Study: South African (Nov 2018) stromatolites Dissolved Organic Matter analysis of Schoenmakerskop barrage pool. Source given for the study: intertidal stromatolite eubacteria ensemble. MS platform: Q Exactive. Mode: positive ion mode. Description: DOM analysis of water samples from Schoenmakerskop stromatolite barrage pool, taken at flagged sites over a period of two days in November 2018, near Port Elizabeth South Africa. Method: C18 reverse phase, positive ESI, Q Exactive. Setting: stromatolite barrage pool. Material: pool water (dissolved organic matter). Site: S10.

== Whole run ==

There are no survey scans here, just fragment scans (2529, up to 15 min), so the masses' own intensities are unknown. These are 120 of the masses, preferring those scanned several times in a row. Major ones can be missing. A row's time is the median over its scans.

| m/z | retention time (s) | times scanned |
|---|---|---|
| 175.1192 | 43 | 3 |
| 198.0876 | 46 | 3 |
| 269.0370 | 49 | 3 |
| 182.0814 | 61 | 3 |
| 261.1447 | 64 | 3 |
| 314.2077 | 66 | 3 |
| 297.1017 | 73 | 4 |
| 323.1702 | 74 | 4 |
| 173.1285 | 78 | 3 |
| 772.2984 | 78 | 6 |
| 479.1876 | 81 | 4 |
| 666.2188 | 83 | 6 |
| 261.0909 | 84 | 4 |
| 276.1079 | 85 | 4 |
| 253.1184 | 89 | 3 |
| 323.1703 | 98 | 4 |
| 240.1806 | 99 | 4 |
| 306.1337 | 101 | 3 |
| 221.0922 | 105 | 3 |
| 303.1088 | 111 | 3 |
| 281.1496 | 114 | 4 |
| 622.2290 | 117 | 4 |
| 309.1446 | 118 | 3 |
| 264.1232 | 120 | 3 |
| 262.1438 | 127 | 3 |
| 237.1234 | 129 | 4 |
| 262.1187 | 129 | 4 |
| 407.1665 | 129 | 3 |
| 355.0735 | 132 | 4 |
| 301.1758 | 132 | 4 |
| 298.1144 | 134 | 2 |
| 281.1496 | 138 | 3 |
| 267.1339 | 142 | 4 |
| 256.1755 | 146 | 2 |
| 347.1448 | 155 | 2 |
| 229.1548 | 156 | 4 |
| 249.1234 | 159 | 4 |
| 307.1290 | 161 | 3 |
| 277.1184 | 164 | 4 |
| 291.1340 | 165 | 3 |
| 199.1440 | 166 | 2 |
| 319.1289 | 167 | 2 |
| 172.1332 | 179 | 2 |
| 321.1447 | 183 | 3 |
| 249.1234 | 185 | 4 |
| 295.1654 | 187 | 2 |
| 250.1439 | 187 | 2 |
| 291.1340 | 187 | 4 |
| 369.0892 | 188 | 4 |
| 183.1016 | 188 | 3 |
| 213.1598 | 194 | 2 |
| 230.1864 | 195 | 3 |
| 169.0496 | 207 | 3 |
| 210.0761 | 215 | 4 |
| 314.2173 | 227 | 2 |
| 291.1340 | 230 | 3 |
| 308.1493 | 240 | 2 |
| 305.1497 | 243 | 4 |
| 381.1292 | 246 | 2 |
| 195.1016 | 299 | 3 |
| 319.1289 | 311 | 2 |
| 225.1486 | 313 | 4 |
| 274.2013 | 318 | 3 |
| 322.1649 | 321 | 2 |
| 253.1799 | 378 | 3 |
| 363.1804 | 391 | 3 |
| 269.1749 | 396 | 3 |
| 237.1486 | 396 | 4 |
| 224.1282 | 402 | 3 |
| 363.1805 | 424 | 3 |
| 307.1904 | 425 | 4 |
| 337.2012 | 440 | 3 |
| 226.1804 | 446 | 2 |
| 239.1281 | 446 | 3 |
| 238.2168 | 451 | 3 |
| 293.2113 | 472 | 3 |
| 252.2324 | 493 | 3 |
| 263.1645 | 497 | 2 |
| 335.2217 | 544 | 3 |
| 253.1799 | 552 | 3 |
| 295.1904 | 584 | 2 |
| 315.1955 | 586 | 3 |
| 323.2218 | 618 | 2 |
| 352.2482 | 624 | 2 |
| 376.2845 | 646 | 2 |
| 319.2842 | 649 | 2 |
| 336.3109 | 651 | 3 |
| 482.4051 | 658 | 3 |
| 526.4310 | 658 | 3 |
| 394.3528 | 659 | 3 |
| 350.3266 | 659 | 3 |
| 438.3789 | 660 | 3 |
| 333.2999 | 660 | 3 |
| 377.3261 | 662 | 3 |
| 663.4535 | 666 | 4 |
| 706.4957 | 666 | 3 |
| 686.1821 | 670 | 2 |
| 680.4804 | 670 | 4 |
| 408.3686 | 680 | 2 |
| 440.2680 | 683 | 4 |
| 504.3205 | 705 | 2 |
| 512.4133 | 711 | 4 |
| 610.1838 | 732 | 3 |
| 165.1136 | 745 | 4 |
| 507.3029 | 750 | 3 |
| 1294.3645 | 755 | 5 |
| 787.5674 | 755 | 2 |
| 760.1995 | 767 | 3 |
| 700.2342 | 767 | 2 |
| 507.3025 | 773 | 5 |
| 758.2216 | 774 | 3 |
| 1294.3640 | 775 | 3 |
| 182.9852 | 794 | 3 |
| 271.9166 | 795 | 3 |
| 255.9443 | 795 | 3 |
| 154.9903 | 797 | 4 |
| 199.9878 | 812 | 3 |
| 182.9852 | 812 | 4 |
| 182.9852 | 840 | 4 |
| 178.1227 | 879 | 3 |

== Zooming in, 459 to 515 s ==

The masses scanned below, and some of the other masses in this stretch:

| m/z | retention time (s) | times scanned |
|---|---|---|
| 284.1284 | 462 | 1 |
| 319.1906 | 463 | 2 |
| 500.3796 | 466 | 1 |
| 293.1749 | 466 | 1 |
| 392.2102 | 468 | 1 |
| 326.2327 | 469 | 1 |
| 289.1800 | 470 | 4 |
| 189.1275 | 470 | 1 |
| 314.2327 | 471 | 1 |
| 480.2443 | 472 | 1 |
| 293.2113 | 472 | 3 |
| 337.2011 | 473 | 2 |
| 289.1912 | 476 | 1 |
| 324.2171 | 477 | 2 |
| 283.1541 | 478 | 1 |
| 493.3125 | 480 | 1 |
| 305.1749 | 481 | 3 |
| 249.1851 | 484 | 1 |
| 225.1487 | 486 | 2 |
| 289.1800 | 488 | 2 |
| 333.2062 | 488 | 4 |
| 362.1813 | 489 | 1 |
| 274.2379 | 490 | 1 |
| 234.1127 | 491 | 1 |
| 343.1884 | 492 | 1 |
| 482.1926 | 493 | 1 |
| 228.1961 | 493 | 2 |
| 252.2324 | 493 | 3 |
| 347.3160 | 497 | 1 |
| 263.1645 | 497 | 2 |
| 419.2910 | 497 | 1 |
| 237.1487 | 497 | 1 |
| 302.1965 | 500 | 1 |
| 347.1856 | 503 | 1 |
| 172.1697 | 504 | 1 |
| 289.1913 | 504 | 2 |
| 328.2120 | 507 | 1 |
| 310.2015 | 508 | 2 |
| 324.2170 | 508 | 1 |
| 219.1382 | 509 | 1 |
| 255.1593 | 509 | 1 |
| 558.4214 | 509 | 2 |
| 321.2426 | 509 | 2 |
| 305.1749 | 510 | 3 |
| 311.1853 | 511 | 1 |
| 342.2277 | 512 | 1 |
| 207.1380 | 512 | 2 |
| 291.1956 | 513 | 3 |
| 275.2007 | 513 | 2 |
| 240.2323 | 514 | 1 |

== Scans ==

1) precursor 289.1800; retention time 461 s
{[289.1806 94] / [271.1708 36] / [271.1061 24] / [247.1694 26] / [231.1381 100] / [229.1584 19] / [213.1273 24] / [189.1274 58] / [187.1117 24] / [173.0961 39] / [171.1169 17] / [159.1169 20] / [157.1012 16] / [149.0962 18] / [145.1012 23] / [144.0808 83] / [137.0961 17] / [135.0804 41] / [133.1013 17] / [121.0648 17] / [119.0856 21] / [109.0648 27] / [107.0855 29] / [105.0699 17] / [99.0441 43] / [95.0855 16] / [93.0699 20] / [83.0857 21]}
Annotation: Ion formula C18H25O3+; adduct and structure open. (p = 0.99).
Peak assignments:
289.1806 C18H25O3+ precursor
247.1694 C16H23O2+ (loss of C2H2O)
231.1381 C15H19O2+ (loss of C3H6O)
229.1584 C16H21O+ (loss of C2H4O2)
213.1273 C15H17O+ (loss of C3H8O2)
189.1274 C13H17O+
187.1117 C13H15O+
173.0961 C12H13O+
171.1169 C13H15+
159.1169 C12H15+
157.1012 C12H13+
149.0962 C10H13O+
145.1012 C11H13+
137.0961 C9H13O+
135.0804 C9H11O+
133.1013 C10H13+
121.0648 C8H9O+
119.0856 C9H11+
109.0648 C7H9O+
107.0855 C8H11+
105.0699 C8H9+
99.0441 C5H7O2+
95.0855 C7H11+
93.0699 C7H9+
83.0857 C6H11+

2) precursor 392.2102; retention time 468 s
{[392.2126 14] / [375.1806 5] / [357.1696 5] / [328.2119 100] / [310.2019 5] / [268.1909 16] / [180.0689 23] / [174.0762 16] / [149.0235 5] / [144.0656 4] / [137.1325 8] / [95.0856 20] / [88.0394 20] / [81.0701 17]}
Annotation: Likely formula C18H33NO6S ([M+H]+, ion C18H34NO6S+). (p = 0.77).
Peak assignments:
392.2126 C18H34NO6S+ precursor
328.2119 C17H30NO5+ (loss of CH4OS)
310.2019 C17H28NO4+
268.1909 C15H26NO3+
180.0689 C6H14NO3S+
174.0762 C7H12NO4+
149.0235 C8H5O3+
144.0656 C6H10NO3+
137.1325 C10H17+
95.0856 C7H11+
88.0394 C3H6NO2+
81.0701 C6H9+

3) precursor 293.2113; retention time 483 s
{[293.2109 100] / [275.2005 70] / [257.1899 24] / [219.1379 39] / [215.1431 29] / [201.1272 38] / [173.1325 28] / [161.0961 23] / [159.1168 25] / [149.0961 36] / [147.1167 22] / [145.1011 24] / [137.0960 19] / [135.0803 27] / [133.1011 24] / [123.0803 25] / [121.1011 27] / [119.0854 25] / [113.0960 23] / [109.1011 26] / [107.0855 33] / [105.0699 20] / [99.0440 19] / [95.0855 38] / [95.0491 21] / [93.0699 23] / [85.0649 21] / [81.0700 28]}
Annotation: Ion formula C18H29O3+; adduct and structure open. (p = 1.00).
Peak assignments:
293.2109 C18H29O3+ precursor
275.2005 C18H27O2+ (loss of H2O)
257.1899 C18H25O+ (loss of 2 H2O)
219.1379 C14H19O2+ (loss of C4H10O)
215.1431 C15H19O+
173.1325 C13H17+
161.0961 C11H13O+
159.1168 C12H15+
149.0961 C10H13O+
147.1167 C11H15+
145.1011 C11H13+
137.0960 C9H13O+
135.0803 C9H11O+
133.1011 C10H13+
123.0803 C8H11O+
119.0854 C9H11+
113.0960 C7H13O+
109.1011 C8H13+
107.0855 C8H11+
105.0699 C8H9+
99.0440 C5H7O2+
95.0855 C7H11+
95.0491 C6H7O+
93.0699 C7H9+
85.0649 C5H9O+
81.0700 C6H9+

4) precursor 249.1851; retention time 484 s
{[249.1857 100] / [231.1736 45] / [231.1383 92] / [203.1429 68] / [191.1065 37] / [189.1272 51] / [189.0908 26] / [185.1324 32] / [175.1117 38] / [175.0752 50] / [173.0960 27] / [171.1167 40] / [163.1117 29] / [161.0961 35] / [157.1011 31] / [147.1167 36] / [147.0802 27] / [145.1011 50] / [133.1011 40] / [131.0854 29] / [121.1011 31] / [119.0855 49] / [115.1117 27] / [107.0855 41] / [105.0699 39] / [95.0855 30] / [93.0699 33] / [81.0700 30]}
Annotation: Ion formula C16H25O2+; adduct and structure open. (p = 0.98).
Peak assignments:
249.1857 C16H25O2+ precursor
231.1736 C16H23O+ (loss of H2O)
203.1429 C14H19O+ (loss of C2H6O)
191.1065 C12H15O2+ (loss of C4H10)
189.1272 C13H17O+ (loss of C3H8O)
185.1324 C14H17+
175.1117 C12H15O+ (loss of C4H10O)
171.1167 C13H15+
163.1117 C11H15O+ (loss of C5H10O)
161.0961 C11H13O+ (loss of C5H12O)
147.1167 C11H15+
147.0802 C10H11O+
145.1011 C11H13+
133.1011 C10H13+
131.0854 C10H11+
119.0855 C9H11+
115.1117 C7H15O+
107.0855 C8H11+
105.0699 C8H9+
95.0855 C7H11+
93.0699 C7H9+
81.0700 C6H9+

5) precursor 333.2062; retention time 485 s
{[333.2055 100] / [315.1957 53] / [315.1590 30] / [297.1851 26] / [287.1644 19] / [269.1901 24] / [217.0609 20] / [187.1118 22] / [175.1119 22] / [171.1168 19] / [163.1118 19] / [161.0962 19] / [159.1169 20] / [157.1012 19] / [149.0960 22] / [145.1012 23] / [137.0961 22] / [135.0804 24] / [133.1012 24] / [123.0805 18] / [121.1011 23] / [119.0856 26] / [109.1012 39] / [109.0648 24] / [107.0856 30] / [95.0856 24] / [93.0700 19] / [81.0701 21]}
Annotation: Ion formula C20H29O4+; adduct and structure open. (p = 1.00).
Peak assignments:
333.2055 C20H29O4+ precursor
315.1957 C20H27O3+ (loss of H2O)
297.1851 C20H25O2+ (loss of 2 H2O)
287.1644 C18H23O3+ (loss of C2H6O)
269.1901 C19H25O+ (loss of CH2O2 + H2O)
187.1118 C13H15O+
175.1119 C12H15O+
171.1168 C13H15+
163.1118 C11H15O+
161.0962 C11H13O+
159.1169 C12H15+
157.1012 C12H13+
149.0960 C10H13O+
145.1012 C11H13+
137.0961 C9H13O+
135.0804 C9H11O+
133.1012 C10H13+
123.0805 C8H11O+
119.0856 C9H11+
109.1012 C8H13+
109.0648 C7H9O+
107.0856 C8H11+
95.0856 C7H11+
93.0700 C7H9+
81.0701 C6H9+

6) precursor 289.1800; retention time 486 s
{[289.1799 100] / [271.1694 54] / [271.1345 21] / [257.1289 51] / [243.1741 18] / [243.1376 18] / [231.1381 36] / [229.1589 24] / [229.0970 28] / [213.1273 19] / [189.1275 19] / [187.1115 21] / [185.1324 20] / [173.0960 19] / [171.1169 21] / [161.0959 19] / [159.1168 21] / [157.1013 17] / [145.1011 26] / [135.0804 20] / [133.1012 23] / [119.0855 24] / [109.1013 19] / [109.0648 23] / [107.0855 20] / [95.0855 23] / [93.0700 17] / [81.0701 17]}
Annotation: Ion formula C18H25O3+; adduct and structure open. (p = 0.99).
Peak assignments:
289.1799 C18H25O3+ precursor
271.1694 C18H23O2+ (loss of H2O)
243.1741 C17H23O+ (loss of CH2O2)
243.1376 C16H19O2+ (loss of C2H6O)
231.1381 C15H19O2+ (loss of C3H6O)
229.1589 C16H21O+ (loss of C2H4O2)
213.1273 C15H17O+ (loss of C3H8O2)
189.1275 C13H17O+
187.1115 C13H15O+
185.1324 C14H17+
173.0960 C12H13O+
171.1169 C13H15+
161.0959 C11H13O+
159.1168 C12H15+
157.1013 C12H13+
145.1011 C11H13+
135.0804 C9H11O+
133.1012 C10H13+
119.0855 C9H11+
109.1013 C8H13+
109.0648 C7H9O+
107.0855 C8H11+
95.0855 C7H11+
93.0700 C7H9+
81.0701 C6H9+

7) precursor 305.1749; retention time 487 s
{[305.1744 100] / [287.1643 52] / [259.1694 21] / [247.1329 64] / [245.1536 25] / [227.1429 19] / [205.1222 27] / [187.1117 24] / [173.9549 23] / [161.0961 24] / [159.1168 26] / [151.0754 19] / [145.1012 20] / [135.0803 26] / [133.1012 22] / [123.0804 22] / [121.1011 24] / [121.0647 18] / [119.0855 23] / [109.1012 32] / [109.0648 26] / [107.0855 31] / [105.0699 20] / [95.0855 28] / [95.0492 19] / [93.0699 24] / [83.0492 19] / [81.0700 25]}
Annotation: Ion formula C18H25O4+; adduct and structure open. (p = 1.00).
Peak assignments:
305.1744 C18H25O4+ precursor
287.1643 C18H23O3+ (loss of H2O)
259.1694 C17H23O2+ (loss of CH2O2)
247.1329 C15H19O3+ (loss of C3H6O)
245.1536 C16H21O2+ (loss of C2H4O2)
227.1429 C16H19O+ (loss of C2H6O3)
205.1222 C13H17O2+
187.1117 C13H15O+
161.0961 C11H13O+
159.1168 C12H15+
151.0754 C9H11O2+
145.1012 C11H13+
135.0803 C9H11O+
133.1012 C10H13+
123.0804 C8H11O+
121.0647 C8H9O+
119.0855 C9H11+
109.1012 C8H13+
109.0648 C7H9O+
107.0855 C8H11+
105.0699 C8H9+
95.0855 C7H11+
95.0492 C6H7O+
93.0699 C7H9+
83.0492 C5H7O+
81.0700 C6H9+

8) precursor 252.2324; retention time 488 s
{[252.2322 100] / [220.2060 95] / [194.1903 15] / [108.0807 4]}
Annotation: Ion formula C16H30NO+; adduct and structure open. (p = 0.99).
Peak assignments:
252.2322 C16H30NO+ precursor
220.2060 C15H26N+ (loss of CH4O)
194.1903 C13H24N+ (loss of C3H6O)
108.0807 C7H10N+

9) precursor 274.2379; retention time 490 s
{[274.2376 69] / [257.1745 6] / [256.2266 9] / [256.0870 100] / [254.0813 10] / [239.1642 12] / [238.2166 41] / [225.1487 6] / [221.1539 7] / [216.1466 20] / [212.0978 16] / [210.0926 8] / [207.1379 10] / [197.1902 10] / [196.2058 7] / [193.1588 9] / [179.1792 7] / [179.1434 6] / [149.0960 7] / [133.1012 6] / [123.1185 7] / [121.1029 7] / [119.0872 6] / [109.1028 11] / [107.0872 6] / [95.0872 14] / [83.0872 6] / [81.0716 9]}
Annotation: Precursor loses 2 H2O to 238.2166.

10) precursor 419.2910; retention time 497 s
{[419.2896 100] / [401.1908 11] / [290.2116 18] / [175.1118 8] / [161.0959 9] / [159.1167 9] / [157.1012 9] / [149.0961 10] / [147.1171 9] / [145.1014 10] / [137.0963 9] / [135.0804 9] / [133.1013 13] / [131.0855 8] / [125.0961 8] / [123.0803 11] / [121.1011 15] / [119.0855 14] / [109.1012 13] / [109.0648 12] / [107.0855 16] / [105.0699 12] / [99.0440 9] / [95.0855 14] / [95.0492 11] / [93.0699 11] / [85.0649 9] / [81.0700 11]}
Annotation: Tentative composition C24H39N2O4+. A better scan would help confirm this. (p = 0.89).
Peak assignments:
419.2896 C24H39N2O4+ precursor
290.2116 C18H28NO2+
175.1118 C12H15O+
161.0959 C11H13O+
159.1167 C12H15+
157.1012 C12H13+
149.0961 C10H13O+
147.1171 C11H15+
145.1014 C11H13+
137.0963 C9H13O+
135.0804 C9H11O+
133.1013 C10H13+
131.0855 C10H11+
125.0961 C8H13O+
123.0803 C8H11O+
119.0855 C9H11+
109.1012 C8H13+
109.0648 C7H9O+
107.0855 C8H11+
105.0699 C8H9+
99.0440 C5H7O2+
95.0855 C7H11+
95.0492 C6H7O+
93.0699 C7H9+
85.0649 C5H9O+
81.0700 C6H9+

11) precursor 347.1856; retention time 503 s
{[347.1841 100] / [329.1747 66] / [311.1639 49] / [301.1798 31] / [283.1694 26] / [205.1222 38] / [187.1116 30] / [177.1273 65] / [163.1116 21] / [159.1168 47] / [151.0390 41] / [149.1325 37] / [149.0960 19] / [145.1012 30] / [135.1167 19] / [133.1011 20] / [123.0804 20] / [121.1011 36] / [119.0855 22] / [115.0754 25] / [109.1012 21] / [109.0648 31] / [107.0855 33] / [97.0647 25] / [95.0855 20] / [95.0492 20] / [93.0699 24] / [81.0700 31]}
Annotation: Ion formula C20H27O5+; adduct and structure open. (p = 1.00).
Peak assignments:
347.1841 C20H27O5+ precursor
329.1747 C20H25O4+ (loss of H2O)
311.1639 C20H23O3+ (loss of 2 H2O)
301.1798 C19H25O3+ (loss of CH2O2)
283.1694 C19H23O2+ (loss of CH2O2 + H2O)
205.1222 C13H17O2+
187.1116 C13H15O+
177.1273 C12H17O+
163.1116 C11H15O+
159.1168 C12H15+
151.0390 C8H7O3+
149.1325 C11H17+
149.0960 C10H13O+
145.1012 C11H13+
135.1167 C10H15+
133.1011 C10H13+
123.0804 C8H11O+
119.0855 C9H11+
115.0754 C6H11O2+
109.1012 C8H13+
109.0648 C7H9O+
107.0855 C8H11+
97.0647 C6H9O+
95.0855 C7H11+
95.0492 C6H7O+
93.0699 C7H9+
81.0700 C6H9+

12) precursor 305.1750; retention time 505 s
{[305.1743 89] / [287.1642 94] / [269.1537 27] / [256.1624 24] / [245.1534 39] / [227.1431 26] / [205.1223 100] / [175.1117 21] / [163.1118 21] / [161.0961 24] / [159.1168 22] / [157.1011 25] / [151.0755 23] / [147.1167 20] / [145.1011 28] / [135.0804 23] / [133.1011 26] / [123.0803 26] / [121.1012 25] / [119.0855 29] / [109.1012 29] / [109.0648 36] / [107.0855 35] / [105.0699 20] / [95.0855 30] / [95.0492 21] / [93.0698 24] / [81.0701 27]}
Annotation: Ion formula C18H25O4+; adduct and structure open. (p = 1.00).
Peak assignments:
305.1743 C18H25O4+ precursor
287.1642 C18H23O3+ (loss of H2O)
269.1537 C18H21O2+ (loss of 2 H2O)
245.1534 C16H21O2+ (loss of C2H4O2)
227.1431 C16H19O+ (loss of C2H6O3)
205.1223 C13H17O2+
175.1117 C12H15O+
163.1118 C11H15O+
161.0961 C11H13O+
159.1168 C12H15+
157.1011 C12H13+
151.0755 C9H11O2+
147.1167 C11H15+
145.1011 C11H13+
135.0804 C9H11O+
133.1011 C10H13+
123.0803 C8H11O+
119.0855 C9H11+
109.1012 C8H13+
109.0648 C7H9O+
107.0855 C8H11+
105.0699 C8H9+
95.0855 C7H11+
95.0492 C6H7O+
93.0698 C7H9+
81.0701 C6H9+

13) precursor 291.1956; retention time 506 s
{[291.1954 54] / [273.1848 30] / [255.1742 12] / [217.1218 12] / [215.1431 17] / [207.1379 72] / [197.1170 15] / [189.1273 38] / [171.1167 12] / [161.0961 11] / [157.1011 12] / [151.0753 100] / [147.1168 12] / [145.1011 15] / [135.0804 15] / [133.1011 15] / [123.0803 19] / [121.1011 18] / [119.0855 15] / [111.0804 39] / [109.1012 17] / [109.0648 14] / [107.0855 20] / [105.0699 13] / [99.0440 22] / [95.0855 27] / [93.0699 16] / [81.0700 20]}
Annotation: Ion formula C18H27O3+; adduct and structure open. (p = 0.99).
Peak assignments:
291.1954 C18H27O3+ precursor
273.1848 C18H25O2+ (loss of H2O)
255.1742 C18H23O+ (loss of 2 H2O)
217.1218 C14H17O2+ (loss of C4H10O)
215.1431 C15H19O+ (loss of C3H8O2)
207.1379 C13H19O2+ (loss of C5H8O)
197.1170 C11H17O3+ (loss of C7H10)
189.1273 C13H17O+
171.1167 C13H15+
161.0961 C11H13O+
157.1011 C12H13+
151.0753 C9H11O2+
147.1168 C11H15+
145.1011 C11H13+
135.0804 C9H11O+
133.1011 C10H13+
123.0803 C8H11O+
119.0855 C9H11+
111.0804 C7H11O+
109.1012 C8H13+
109.0648 C7H9O+
107.0855 C8H11+
105.0699 C8H9+
99.0440 C5H7O2+
95.0855 C7H11+
93.0699 C7H9+
81.0700 C6H9+

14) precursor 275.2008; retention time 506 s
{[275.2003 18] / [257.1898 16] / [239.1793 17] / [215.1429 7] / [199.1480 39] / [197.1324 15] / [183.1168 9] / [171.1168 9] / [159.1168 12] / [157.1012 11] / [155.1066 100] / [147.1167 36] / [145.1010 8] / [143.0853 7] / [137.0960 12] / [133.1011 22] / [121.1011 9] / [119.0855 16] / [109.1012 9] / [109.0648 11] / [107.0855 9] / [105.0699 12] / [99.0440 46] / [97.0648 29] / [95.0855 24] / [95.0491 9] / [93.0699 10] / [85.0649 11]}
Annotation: Ion formula C18H27O2+; adduct and structure open. (p = 1.00).
Peak assignments:
275.2003 C18H27O2+ precursor
257.1898 C18H25O+ (loss of H2O)
239.1793 C18H23+ (loss of 2 H2O)
215.1429 C15H19O+ (loss of C3H8O)
199.1480 C15H19+ (loss of C3H8O2)
197.1324 C15H17+
171.1168 C13H15+
159.1168 C12H15+
157.1012 C12H13+
155.1066 C9H15O2+
147.1167 C11H15+
145.1010 C11H13+
143.0853 C11H11+
137.0960 C9H13O+
133.1011 C10H13+
119.0855 C9H11+
109.1012 C8H13+
109.0648 C7H9O+
107.0855 C8H11+
105.0699 C8H9+
99.0440 C5H7O2+
97.0648 C6H9O+
95.0855 C7H11+
95.0491 C6H7O+
93.0699 C7H9+
85.0649 C5H9O+
Structure candidates for C18H26O2 [M+H]+, most likely first:
CC(=O)C=CC=C(C)C=CC1=C(C)C(O)CCC1(C)C (8%)
CC(=O)C=CC=C(C)C=CC12OC1(C)CCCC2(C)C (6%)
other (86%)

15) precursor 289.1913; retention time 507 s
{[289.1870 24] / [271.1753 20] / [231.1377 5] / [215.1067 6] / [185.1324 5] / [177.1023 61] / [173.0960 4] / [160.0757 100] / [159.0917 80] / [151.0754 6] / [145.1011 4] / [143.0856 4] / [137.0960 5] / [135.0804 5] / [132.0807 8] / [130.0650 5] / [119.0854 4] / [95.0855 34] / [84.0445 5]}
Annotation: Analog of Trp-C7:0 (CCCCCCC(=O)NC(Cc1c[nH]c2ccccc12)C(=O)O); mass difference -27.9949, -CO. 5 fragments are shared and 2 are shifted. So [M+H]+ of C17H24N2O2. The formula is firmer than the structure.
Peak assignments:
177.1023 C10H13N2O+
160.0757 C10H10NO+
159.0917 C10H11N2+
132.0807 C9H10N+
130.0650 C9H8N+
95.0855 C7H11+

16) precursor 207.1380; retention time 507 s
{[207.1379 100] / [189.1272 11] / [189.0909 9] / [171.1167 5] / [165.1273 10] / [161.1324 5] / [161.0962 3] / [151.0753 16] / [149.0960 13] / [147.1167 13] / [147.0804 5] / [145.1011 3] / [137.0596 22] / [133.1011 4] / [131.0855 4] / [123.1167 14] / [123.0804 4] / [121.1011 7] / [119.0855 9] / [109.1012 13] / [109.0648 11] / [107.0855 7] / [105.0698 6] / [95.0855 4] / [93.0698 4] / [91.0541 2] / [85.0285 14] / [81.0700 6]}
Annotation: Ion formula C13H19O2+; adduct and structure open. (p = 1.00).
Peak assignments:
207.1379 C13H19O2+ precursor
189.1272 C13H17O+ (loss of H2O)
171.1167 C13H15+ (loss of 2 H2O)
165.1273 C11H17O+ (loss of C2H2O)
161.1324 C12H17+ (loss of CH2O2)
161.0962 C11H13O+ (loss of C2H6O)
151.0753 C9H11O2+ (loss of C4H8)
149.0960 C10H13O+ (loss of C3H6O)
147.1167 C11H15+ (loss of C2H4O2)
147.0804 C10H11O+ (loss of C3H8O)
145.1011 C11H13+ (loss of C2H6O2)
137.0596 C8H9O2+ (loss of C5H10)
133.1011 C10H13+ (loss of C3H6O2)
131.0855 C10H11+ (loss of C3H8O2)
123.1167 C9H15+ (loss of C4H4O2)
123.0804 C8H11O+ (loss of C5H8O)
119.0855 C9H11+ (loss of C4H8O2)
109.1012 C8H13+ (loss of C5H6O2)
109.0648 C7H9O+ (loss of C6H10O)
107.0855 C8H11+
105.0698 C8H9+
95.0855 C7H11+
93.0698 C7H9+
91.0541 C7H7+
85.0285 C4H5O2+
81.0700 C6H9+

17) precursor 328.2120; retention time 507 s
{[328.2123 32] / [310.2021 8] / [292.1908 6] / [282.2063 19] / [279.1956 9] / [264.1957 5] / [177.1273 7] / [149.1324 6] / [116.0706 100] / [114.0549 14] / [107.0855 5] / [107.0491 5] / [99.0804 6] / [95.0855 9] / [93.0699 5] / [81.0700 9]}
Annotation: Ion formula C17H30NO5+; adduct and structure open. (p = 1.00).
Peak assignments:
328.2123 C17H30NO5+ precursor
310.2021 C17H28NO4+ (loss of H2O)
292.1908 C17H26NO3+ (loss of 2 H2O)
282.2063 C16H28NO3+ (loss of CH2O2)
264.1957 C16H26NO2+ (loss of CH2O2 + H2O)
177.1273 C12H17O+
149.1324 C11H17+
116.0706 C5H10NO2+
114.0549 C5H8NO2+
107.0855 C8H11+
107.0491 C7H7O+
99.0804 C6H11O+
95.0855 C7H11+
93.0699 C7H9+
81.0700 C6H9+

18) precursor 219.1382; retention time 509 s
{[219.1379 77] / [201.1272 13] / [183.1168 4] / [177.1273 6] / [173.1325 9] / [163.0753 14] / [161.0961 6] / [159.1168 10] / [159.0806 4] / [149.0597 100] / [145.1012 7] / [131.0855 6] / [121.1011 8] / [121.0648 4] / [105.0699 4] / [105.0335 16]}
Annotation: Ion formula C14H19O2+; adduct and structure open. (p = 1.00).
Peak assignments:
219.1379 C14H19O2+ precursor
201.1272 C14H17O+ (loss of H2O)
183.1168 C14H15+ (loss of 2 H2O)
177.1273 C12H17O+ (loss of C2H2O)
173.1325 C13H17+ (loss of CH2O2)
163.0753 C10H11O2+ (loss of C4H8)
161.0961 C11H13O+ (loss of C3H6O)
159.1168 C12H15+ (loss of C2H4O2)
159.0806 C11H11O+ (loss of C3H8O)
149.0597 C9H9O2+ (loss of C5H10)
145.1012 C11H13+ (loss of C3H6O2)
131.0855 C10H11+ (loss of C4H8O2)
121.0648 C8H9O+ (loss of C6H10O)
105.0699 C8H9+
105.0335 C7H5O+

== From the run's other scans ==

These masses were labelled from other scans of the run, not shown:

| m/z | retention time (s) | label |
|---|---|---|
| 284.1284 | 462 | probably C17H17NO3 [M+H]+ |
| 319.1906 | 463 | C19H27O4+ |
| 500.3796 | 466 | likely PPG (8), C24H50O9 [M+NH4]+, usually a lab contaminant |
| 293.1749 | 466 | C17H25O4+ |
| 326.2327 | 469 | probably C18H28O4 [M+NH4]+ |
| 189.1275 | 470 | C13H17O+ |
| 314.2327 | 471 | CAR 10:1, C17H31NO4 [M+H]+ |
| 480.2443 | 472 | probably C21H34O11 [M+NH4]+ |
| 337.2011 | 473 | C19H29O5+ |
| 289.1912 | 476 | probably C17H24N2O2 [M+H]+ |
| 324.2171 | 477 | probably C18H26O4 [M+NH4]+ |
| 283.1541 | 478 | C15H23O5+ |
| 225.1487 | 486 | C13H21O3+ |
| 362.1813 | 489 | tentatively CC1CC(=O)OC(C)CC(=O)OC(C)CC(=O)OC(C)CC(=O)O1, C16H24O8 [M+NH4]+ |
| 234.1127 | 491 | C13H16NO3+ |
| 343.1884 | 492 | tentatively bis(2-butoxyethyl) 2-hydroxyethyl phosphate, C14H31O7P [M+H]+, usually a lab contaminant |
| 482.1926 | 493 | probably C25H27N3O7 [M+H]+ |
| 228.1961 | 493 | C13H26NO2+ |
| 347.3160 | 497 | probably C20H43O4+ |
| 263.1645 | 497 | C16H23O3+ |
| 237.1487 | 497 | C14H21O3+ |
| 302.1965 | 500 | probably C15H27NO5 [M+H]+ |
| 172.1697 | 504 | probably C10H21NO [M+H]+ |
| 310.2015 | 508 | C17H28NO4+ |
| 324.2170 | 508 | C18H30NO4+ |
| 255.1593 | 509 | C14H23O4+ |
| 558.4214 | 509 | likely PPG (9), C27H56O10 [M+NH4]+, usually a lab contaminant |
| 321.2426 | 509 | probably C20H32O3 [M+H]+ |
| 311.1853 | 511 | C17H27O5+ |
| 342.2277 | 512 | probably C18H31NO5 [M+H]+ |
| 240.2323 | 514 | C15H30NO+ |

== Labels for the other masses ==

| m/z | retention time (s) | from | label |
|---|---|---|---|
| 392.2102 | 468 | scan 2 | probably C18H33NO6S [M+H]+ |
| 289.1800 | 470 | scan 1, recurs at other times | C18H25O3+ (perhaps background, or a peak's tail) |
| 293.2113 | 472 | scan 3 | C18H29O3+ |
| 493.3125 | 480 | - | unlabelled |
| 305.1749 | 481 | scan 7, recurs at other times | C18H25O4+ (perhaps background, or a peak's tail) |
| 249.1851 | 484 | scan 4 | C16H25O2+ |
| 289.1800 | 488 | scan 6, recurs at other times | C18H25O3+ (perhaps background, or a peak's tail) |
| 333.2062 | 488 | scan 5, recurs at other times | C20H29O4+ (perhaps background, or a peak's tail) |
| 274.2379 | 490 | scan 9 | unlabelled |
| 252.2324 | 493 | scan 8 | C16H30NO+ |
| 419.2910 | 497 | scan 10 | tentatively C24H39N2O4+ |
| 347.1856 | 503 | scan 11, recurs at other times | C20H27O5+ (perhaps background, or a peak's tail) |
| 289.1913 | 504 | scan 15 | probably C17H24N2O2 [M+H]+ |
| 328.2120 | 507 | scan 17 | C17H30NO5+ |
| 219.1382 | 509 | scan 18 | C14H19O2+ |
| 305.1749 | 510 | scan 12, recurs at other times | C18H25O4+ (perhaps background, or a peak's tail) |
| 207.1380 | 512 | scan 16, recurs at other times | C13H19O2+ (perhaps background, or a peak's tail) |
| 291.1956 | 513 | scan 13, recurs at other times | C18H27O3+ (perhaps background, or a peak's tail) |
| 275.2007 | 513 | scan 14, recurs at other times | C18H27O2+ (perhaps background, or a peak's tail) |